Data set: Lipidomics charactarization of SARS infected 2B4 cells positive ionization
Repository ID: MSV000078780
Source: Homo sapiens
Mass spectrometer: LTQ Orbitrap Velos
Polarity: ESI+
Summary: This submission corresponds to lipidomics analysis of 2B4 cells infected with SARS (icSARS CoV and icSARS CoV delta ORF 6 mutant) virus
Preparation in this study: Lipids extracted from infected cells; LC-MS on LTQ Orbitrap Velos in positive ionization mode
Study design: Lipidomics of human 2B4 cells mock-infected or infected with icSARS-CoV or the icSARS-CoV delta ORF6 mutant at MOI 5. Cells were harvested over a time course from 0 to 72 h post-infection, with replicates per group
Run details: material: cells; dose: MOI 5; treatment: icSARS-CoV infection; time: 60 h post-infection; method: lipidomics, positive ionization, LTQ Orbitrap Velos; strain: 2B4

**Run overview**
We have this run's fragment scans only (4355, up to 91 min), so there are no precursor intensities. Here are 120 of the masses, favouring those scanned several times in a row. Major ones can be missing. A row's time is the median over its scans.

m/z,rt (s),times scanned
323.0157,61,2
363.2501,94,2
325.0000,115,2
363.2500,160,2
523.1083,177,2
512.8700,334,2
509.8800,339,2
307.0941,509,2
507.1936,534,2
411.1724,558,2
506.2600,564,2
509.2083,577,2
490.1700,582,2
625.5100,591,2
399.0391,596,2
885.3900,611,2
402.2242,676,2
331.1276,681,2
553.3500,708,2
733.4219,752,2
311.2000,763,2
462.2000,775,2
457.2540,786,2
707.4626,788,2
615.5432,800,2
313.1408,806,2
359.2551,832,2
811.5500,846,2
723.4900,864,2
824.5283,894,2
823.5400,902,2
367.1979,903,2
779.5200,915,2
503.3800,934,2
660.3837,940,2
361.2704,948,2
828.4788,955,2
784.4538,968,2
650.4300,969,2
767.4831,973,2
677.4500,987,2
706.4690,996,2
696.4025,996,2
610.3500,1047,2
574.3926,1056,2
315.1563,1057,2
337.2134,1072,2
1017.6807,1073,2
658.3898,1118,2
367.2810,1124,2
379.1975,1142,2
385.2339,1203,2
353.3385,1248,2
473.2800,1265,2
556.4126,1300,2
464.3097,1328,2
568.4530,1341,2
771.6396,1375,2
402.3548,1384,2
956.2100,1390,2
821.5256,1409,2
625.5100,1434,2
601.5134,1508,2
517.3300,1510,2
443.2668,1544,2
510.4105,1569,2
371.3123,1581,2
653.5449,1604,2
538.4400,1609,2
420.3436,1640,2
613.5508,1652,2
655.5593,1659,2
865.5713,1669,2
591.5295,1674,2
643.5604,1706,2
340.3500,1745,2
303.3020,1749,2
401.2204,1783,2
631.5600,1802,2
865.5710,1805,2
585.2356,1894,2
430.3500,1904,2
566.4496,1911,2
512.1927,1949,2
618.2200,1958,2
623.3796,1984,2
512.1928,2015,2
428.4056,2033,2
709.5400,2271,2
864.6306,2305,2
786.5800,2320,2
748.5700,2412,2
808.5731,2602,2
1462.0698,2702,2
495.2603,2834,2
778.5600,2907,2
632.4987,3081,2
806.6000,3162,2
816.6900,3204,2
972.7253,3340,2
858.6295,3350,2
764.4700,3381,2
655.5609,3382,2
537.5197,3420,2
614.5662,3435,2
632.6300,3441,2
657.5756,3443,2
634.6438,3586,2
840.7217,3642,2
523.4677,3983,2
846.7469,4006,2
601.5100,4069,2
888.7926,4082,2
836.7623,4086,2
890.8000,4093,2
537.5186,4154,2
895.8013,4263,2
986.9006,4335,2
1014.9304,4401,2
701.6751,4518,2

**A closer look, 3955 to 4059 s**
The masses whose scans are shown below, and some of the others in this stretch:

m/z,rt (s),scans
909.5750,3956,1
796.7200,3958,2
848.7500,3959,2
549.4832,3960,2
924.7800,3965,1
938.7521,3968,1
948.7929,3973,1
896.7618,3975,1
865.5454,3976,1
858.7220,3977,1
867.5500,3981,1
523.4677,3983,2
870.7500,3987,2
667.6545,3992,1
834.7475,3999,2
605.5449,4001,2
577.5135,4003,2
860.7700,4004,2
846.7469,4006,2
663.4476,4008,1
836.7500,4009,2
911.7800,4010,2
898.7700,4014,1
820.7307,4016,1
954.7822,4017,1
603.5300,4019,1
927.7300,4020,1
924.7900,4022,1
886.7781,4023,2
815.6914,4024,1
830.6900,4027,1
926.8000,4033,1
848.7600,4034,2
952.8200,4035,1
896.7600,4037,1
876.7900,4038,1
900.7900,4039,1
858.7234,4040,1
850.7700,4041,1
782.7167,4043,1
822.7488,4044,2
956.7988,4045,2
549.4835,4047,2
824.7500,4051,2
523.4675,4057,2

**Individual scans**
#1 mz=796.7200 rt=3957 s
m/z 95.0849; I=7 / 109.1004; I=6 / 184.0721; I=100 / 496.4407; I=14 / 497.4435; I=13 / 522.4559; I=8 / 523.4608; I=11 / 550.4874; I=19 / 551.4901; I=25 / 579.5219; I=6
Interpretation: By mass alone: 109.1004 C8H13+, 95.0849 C7H11+. No formula scored well. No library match.

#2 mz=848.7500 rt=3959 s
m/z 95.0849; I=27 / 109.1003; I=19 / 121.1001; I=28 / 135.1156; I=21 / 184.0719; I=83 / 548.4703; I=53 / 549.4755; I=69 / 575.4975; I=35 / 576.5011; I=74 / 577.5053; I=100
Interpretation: By mass alone: 135.1156 C10H15+, 121.1001 C9H13+, 109.1003 C8H13+, 95.0849 C7H11+. No formula scored well. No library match.

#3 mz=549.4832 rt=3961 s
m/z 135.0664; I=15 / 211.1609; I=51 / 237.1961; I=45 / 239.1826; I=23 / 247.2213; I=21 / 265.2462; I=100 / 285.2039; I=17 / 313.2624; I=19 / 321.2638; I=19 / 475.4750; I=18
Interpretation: Ion formula C35H65O4+; adduct and structure open. This scan alone may not settle the call.

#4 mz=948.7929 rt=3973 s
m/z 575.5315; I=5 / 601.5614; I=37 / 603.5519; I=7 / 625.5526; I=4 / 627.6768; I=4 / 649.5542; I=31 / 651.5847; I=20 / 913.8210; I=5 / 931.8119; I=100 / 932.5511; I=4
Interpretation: Ion formula probably C61H106NO6+. Some main peaks are unassigned, so the spectrum may be mixed.

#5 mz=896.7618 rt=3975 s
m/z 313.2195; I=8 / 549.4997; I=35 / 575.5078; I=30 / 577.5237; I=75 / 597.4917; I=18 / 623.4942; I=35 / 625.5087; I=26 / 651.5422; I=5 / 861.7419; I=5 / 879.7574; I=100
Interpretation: Ion formula C57H102NO6+; adduct and structure open.
Peak formulas, by exact mass: 879.7574: C57H101NO5+•; 549.4997: C39H65O+

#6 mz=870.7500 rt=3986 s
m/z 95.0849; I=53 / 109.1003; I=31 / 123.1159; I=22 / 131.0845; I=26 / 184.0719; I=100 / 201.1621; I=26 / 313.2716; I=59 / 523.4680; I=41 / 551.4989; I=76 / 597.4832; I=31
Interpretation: Level 3: TG 52:5 | C55H96O6 | [M+NH4]+. Sum composition; the individual chains are not resolved.
Peak formulas, by exact mass: 597.4832: C39H65O4+; 551.4989: C35H67O4+; 523.4680: C33H63O4+; 313.2716: C19H37O3+; 201.1621: C15H21+; 131.0845: C10H11+; 123.1159: C9H15+; 109.1003: C8H13+; 95.0849: C7H11+

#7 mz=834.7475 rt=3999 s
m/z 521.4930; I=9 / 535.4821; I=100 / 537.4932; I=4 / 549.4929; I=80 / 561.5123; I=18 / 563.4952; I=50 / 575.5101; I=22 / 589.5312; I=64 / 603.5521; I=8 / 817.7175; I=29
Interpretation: Ion formula C52H100NO6+; adduct and structure open. This scan alone may not settle the call.

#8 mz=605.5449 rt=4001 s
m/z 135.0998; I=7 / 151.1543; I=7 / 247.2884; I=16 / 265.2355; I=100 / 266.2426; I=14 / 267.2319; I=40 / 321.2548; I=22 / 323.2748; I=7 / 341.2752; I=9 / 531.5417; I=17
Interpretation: Ion formula C39H73O4+; adduct and structure open. This scan alone may not settle the call.

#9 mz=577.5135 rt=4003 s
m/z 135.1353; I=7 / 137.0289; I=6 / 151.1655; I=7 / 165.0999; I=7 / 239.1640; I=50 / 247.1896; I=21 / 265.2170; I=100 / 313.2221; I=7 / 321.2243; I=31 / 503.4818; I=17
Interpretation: Ion formula probably C37H69O4+. This scan alone may not settle the call.

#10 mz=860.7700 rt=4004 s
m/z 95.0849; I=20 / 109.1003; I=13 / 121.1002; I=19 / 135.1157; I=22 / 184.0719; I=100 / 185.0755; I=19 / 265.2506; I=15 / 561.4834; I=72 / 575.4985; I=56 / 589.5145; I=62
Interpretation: By mass alone: 135.1157 C10H15+, 121.1002 C9H13+, 109.1003 C8H13+, 95.0849 C7H11+. No formula scored well. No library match.

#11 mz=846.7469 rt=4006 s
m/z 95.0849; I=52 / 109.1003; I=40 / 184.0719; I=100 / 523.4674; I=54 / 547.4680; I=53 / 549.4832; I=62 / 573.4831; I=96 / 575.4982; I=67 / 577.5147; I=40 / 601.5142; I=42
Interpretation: [M+NH4]+ of TG 50:3, C53H96O6 (rule-based lipid annotation).
Peak formulas, by exact mass: 601.5142: C39H69O4+; 577.5147: C37H69O4+; 575.4982: C37H67O4+; 573.4831: C37H65O4+; 549.4832: C35H65O4+; 547.4680: C35H63O4+; 523.4674: C33H63O4+; 109.1003: C8H13+; 95.0849: C7H11+

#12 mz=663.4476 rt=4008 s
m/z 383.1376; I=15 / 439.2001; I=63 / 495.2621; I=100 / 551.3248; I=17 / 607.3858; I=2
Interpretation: Likely Tris(2,4-di-tert-butylphenyl)phosphate, CC(C)(C)c1ccc(OP(=O)(Oc2ccc(C(C)(C)C)cc2C(C)(C)C)Oc2ccc(C(C)(C)C)cc2C(C)(C)C)c(C(C)(C)C)c1 or a close isomer (C42H63O4P, [M+H]+). Likely class: Organic phosphoric acids and derivatives.
Ranked candidates for C42H63O4P [M+H]+: Tris(2,4-di-tert-butylphenyl)phosphate, CC(C)(C)c1ccc(OP(=O)(Oc2ccc(C(C)(C)C)cc2C(C)(C)C)Oc2ccc(C(C)(C)C)cc2C(C)(C)C)c(C(C)(C)C)c1: 0.43; tris(3,5-ditert-butylphenyl) phosphate, CC(C)(C)c1cc(OP(=O)(Oc2cc(C(C)(C)C)cc(C(C)(C)C)c2)Oc2cc(C(C)(C)C)cc(C(C)(C)C)c2)cc(C(C)(C)C)c1: 0.03; none of these: 0.54
Peak formulas, by exact mass: 551.3248: C34H48O4P+; 495.2621: C30H40O4P+; 439.2001: C26H32O4P+; 383.1376: C22H24O4P+

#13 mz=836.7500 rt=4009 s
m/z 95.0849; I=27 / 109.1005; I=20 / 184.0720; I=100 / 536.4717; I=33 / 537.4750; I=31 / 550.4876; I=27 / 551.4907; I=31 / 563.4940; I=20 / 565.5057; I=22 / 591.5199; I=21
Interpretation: By mass alone: 109.1005 C8H13+, 95.0849 C7H11+. No formula scored well. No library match.

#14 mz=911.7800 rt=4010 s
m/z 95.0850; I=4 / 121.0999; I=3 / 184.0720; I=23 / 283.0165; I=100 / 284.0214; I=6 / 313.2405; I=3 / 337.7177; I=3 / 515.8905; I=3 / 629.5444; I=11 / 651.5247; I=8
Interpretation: Ion formula probably C58H104NO6+. What was isolated is the M+1 isotope of that ion.

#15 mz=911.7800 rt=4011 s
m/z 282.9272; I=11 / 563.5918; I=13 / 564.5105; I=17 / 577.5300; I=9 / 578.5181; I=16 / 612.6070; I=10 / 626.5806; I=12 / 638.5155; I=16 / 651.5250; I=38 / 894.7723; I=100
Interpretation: Ion formula probably C58H104NO6+. What was isolated is the M+1 isotope of that ion.

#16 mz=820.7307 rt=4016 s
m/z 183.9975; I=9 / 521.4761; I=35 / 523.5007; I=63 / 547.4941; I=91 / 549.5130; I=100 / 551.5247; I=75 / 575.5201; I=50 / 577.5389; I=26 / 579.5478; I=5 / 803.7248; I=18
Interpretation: Ion formula C51H98NO6+; adduct and structure open. This scan alone may not settle the call.
Peak formulas, by exact mass: 575.5201: C34H71O6+; 547.4941: C35H65NO3+•

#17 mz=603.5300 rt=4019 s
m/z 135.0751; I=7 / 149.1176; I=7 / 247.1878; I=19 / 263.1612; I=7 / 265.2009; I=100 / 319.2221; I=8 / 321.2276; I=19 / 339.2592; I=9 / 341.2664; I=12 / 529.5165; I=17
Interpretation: Ion formula C39H71O4+; adduct and structure open. This scan alone may not settle the call.

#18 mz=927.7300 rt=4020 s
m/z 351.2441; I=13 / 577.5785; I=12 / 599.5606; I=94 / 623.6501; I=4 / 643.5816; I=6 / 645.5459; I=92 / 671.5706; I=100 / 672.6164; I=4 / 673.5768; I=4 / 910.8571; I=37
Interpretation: Ion formula probably C59H100NaO6+. This scan alone may not settle the call.

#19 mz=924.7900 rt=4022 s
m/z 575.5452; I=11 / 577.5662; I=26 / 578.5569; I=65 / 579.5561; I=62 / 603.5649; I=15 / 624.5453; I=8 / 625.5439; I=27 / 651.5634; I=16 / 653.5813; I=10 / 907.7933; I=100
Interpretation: Ion formula probably C59H106NO6+. This scan alone may not settle the call.
Peak formulas, by exact mass: 907.7933: C59H105NO5+•; 653.5813: C44H77O3+; 651.5634: C44H75O3+; 603.5649: C40H75O3+; 577.5662: C42H73+

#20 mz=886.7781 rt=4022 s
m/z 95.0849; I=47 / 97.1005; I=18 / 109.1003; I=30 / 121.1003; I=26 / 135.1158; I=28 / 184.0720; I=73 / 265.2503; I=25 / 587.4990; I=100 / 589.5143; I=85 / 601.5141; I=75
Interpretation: Level 3: TG 53:4 | C56H100O6 | [M+NH4]+.
Peak formulas, by exact mass: 601.5141: C39H69O4+; 589.5143: C38H69O4+; 587.4990: C38H67O4+; 265.2503: C18H33O+; 135.1158: C10H15+; 121.1003: C9H13+; 109.1003: C8H13+; 97.1005: C7H13+; 95.0849: C7H11+

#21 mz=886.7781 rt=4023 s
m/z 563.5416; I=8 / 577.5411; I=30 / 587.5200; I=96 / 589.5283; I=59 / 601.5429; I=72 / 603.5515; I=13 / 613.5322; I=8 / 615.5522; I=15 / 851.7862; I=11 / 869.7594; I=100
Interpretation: Ion formula probably C56H104NO6+.

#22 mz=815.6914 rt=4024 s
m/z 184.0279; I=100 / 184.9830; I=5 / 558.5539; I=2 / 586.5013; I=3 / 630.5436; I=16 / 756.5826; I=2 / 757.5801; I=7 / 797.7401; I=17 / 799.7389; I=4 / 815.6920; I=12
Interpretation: Likely the lipid SM 42:1;O2 (C47H95N2O6P, [M+H]+).
Peak formulas, by exact mass: 815.6920: C47H96N2O6P+ precursor; 184.0279: C8H9O3P+•

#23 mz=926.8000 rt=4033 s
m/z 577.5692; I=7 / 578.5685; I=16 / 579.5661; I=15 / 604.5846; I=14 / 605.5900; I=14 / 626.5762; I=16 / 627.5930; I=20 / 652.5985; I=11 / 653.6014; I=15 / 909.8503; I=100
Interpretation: Ion formula probably C59H106NO6+. What was isolated is the M+2 isotope of that ion.

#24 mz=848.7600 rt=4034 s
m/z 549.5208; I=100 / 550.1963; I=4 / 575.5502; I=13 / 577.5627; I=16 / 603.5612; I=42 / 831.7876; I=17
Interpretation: C53H102NO6+; most likely C53H98O6 as [M+NH4]+. No structure assigned. Likely class: Glycerolipids. This scan alone may not settle the call.
Peak formulas, by exact mass: 549.5208: C36H69O3+

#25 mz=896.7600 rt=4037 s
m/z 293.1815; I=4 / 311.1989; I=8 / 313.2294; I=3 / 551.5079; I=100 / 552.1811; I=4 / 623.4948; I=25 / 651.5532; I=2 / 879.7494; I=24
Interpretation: Ion formula probably C57H102NO6+. This scan alone may not settle the call.

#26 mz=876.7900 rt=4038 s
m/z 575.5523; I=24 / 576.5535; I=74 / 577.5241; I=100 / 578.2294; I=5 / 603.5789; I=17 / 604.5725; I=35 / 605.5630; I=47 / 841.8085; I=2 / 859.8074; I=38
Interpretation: Ion formula C55H106NO6+; adduct and structure open. This scan alone may not settle the call.

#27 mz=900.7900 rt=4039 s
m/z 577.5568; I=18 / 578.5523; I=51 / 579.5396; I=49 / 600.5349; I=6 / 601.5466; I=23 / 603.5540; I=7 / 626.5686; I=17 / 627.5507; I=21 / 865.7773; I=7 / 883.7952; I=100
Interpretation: Ion formula probably C57H106NO6+. This scan alone may not settle the call.

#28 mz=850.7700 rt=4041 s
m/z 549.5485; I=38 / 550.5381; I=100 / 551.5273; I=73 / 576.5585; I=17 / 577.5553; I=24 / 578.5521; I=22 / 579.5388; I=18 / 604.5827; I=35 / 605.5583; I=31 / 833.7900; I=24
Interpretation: Ion formula probably C53H102NO6+. What was isolated is the M+2 isotope of that ion.

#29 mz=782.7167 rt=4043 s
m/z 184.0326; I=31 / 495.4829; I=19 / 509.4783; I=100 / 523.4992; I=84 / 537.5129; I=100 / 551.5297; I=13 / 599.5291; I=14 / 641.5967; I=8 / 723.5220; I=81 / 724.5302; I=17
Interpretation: Ion formula C48H96NO6+; adduct and structure open. This scan alone may not settle the call.

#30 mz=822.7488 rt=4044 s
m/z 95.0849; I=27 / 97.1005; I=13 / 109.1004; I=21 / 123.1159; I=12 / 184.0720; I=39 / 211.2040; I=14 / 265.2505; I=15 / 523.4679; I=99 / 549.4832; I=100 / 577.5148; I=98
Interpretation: triacylglycerol; TG 48:1; C51H96O6; [M+NH4]+.
Peak formulas, by exact mass: 577.5148: C37H69O4+; 549.4832: C35H65O4+; 523.4679: C33H63O4+; 265.2505: C18H33O+; 211.2040: C14H27O+; 123.1159: C9H15+; 109.1004: C8H13+; 97.1005: C7H13+; 95.0849: C7H11+

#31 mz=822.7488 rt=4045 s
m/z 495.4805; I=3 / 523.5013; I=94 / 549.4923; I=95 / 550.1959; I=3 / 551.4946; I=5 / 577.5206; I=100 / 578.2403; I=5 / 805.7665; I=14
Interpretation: Ion formula C51H100NO6+; adduct and structure open.

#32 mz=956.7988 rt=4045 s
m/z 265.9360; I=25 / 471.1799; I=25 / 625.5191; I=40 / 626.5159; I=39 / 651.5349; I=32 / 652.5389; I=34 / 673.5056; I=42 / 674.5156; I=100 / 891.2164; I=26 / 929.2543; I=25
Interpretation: Ion formula probably C63H106NO5+. This scan alone may not settle the call.

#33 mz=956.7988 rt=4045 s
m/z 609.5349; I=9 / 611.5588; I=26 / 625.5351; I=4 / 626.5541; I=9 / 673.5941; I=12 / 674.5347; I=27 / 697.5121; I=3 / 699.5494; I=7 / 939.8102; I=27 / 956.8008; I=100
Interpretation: Ion formula probably C63H106NO5+. This scan alone may not settle the call.

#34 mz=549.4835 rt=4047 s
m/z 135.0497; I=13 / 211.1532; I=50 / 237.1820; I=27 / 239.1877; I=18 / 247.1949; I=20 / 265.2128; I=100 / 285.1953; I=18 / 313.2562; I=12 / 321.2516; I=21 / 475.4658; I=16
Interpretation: Ion formula probably C35H65O4+. This scan alone may not settle the call.

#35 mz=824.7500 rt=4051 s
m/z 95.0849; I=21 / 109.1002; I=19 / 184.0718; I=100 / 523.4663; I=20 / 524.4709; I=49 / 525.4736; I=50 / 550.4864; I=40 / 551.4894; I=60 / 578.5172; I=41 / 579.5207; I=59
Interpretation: By mass alone: 109.1002 C8H13+, 95.0849 C7H11+. No formula scored well. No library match.

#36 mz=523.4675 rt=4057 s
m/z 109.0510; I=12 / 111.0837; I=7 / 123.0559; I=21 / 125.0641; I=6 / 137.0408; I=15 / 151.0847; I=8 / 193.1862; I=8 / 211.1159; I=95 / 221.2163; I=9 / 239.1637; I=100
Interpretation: Ion formula C33H63O4+; adduct and structure open. This scan alone may not settle the call.

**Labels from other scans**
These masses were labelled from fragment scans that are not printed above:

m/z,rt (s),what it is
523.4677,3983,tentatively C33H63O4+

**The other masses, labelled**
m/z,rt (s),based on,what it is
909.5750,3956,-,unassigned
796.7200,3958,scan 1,unassigned
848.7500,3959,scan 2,unassigned
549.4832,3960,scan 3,probably C35H65O4+
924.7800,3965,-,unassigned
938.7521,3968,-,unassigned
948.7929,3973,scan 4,tentatively C61H106NO6+ (the spectrum may be mixed)
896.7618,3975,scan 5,C57H102NO6+
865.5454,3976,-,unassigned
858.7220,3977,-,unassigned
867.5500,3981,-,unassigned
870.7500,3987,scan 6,"TG 52:5, C55H96O6 [M+NH4]+"
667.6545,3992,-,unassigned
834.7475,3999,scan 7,probably C52H100NO6+
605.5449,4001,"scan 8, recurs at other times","probably C39H73O4+ (perhaps background, or a peak's tail)"
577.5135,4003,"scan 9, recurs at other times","tentatively C37H69O4+ (perhaps background, or a peak's tail)"
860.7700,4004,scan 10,unassigned
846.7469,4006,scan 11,"TG 50:3, C53H96O6 [M+NH4]+"
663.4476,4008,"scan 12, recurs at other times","likely Tris(2,4-di-tert-butylphenyl)phosphate or an isomer, C42H63O4P [M+H]+, usually a lab contaminant (perhaps background, or a peak's tail)"
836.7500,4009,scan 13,unassigned
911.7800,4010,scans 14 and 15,perhaps an isotope peak of C58H104NO6+
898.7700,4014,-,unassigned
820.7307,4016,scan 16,probably C51H98NO6+
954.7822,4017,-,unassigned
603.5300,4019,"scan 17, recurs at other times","probably C39H71O4+ (perhaps background, or a peak's tail)"
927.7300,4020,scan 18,tentatively C59H100NaO6+
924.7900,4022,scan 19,tentatively C59H106NO6+
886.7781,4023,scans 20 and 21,"TG 53:4, C56H100O6 [M+NH4]+"
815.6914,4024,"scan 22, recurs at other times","likely SM 42:1;O2, C47H95N2O6P [M+H]+ (perhaps background, or a peak's tail)"
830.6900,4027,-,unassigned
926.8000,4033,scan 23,perhaps an isotope peak of C59H106NO6+
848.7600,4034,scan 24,probably C53H98O6 [M+NH4]+
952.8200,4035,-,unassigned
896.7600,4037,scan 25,tentatively C57H102NO6+
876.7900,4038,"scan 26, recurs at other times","probably C55H106NO6+ (perhaps background, or a peak's tail)"
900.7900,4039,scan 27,tentatively C57H106NO6+
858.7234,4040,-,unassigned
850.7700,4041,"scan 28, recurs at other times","perhaps an isotope peak of C53H102NO6+ (perhaps background, or a peak's tail)"
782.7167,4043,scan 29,probably C48H96NO6+
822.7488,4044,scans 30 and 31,"TG 48:1, C51H96O6 [M+NH4]+"
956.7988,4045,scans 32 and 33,tentatively C63H106NO5+
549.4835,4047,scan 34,tentatively C35H65O4+
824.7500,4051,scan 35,unassigned
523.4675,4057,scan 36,probably C33H63O4+